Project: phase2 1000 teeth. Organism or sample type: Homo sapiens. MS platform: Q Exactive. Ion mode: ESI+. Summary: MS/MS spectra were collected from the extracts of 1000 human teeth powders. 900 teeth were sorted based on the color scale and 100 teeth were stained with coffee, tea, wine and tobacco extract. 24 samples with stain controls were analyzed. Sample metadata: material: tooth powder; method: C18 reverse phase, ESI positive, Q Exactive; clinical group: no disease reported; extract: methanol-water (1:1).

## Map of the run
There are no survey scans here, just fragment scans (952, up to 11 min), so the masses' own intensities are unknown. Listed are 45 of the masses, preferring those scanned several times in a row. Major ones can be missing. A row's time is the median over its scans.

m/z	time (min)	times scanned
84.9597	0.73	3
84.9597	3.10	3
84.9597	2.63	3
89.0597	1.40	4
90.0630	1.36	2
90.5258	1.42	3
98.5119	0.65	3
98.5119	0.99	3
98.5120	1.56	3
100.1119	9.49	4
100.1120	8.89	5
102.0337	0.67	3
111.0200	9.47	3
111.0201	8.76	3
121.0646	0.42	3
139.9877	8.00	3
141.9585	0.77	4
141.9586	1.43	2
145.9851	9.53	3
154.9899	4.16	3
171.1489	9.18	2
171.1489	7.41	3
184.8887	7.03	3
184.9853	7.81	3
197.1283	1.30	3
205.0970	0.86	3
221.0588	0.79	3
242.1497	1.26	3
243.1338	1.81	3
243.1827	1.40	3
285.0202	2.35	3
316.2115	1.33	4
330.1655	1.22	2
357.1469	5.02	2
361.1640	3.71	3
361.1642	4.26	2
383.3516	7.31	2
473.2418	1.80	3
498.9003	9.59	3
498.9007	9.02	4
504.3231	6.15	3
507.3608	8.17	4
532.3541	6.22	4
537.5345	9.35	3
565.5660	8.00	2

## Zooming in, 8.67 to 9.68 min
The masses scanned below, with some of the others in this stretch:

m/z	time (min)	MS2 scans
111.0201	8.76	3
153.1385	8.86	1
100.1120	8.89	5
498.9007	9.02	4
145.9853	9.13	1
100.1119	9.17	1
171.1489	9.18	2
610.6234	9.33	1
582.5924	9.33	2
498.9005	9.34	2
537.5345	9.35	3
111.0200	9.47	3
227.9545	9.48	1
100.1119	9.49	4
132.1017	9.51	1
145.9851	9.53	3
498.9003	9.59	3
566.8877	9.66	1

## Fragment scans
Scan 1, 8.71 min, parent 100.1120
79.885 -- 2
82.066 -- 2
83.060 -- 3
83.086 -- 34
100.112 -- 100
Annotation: Ion formula C6H14N+; adduct and structure open. Estimated probability 1.00.
Assigned peaks:
- 100.112 precursor
- 83.086 C6H11+ loss of NH3

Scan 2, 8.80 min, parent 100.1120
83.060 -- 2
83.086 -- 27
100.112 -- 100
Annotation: Ion formula C6H14N+; adduct and structure open. Estimated probability 1.00.
Assigned peaks:
- 100.112 precursor
- 83.086 C6H11+ loss of NH3

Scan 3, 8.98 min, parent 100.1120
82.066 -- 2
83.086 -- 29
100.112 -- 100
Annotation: Ion formula C6H14N+; adduct and structure open. Estimated probability 1.00.
Assigned peaks:
- 100.112 precursor
- 83.086 C6H11+ loss of NH3

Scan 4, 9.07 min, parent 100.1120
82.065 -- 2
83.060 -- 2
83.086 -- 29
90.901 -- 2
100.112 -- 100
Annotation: Ion formula C6H14N+; adduct and structure open. Estimated probability 1.00.
Assigned peaks:
- 100.112 precursor
- 83.086 C6H11+ loss of NH3

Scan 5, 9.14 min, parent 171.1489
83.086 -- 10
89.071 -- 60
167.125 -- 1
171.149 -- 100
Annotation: Ion C9H19N2O+, likely [M+H]+ of C9H18N2O; structure open. Estimated probability 0.93.
Assigned peaks:
- 171.149 precursor
- 89.071 C3H9N2O+ loss of C6H10
- 83.086 C6H11+ loss of C3H8N2O

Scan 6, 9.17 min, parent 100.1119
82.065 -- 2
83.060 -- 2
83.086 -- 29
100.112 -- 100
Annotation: Ion formula C6H14N+; adduct and structure open. Estimated probability 1.00.
Assigned peaks:
- 100.112 precursor
- 83.086 C6H11+ loss of NH3

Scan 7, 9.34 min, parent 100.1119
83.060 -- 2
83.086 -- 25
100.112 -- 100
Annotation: Ion formula C6H14N+; adduct and structure open. Estimated probability 1.00.
Assigned peaks:
- 100.112 precursor
- 83.086 C6H11+ loss of NH3

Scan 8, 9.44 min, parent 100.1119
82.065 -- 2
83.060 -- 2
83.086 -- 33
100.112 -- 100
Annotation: Ion formula C6H14N+; adduct and structure open. Estimated probability 1.00.
Assigned peaks:
- 100.112 precursor
- 83.086 C6H11+ loss of NH3

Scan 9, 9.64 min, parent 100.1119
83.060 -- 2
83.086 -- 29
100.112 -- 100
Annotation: Ion formula C6H14N+; adduct and structure open. Estimated probability 1.00.
Assigned peaks:
- 100.112 precursor
- 83.086 C6H11+ loss of NH3

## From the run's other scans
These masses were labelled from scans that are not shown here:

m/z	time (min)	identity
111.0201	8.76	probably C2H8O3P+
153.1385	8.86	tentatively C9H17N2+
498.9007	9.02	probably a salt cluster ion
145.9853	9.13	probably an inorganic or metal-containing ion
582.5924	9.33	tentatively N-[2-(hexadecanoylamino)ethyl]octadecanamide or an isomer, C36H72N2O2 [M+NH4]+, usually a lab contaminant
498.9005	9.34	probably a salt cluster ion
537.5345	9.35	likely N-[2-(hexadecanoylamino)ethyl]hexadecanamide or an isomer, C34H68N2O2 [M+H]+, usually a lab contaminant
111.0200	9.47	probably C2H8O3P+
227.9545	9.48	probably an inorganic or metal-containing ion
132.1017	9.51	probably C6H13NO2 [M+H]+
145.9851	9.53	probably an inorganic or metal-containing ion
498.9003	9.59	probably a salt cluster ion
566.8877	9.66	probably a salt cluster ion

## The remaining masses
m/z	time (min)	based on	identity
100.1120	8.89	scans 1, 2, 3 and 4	C6H14N+
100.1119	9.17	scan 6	C6H14N+
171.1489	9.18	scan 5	probably C9H18N2O [M+H]+
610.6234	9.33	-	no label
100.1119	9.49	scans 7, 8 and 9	C6H14N+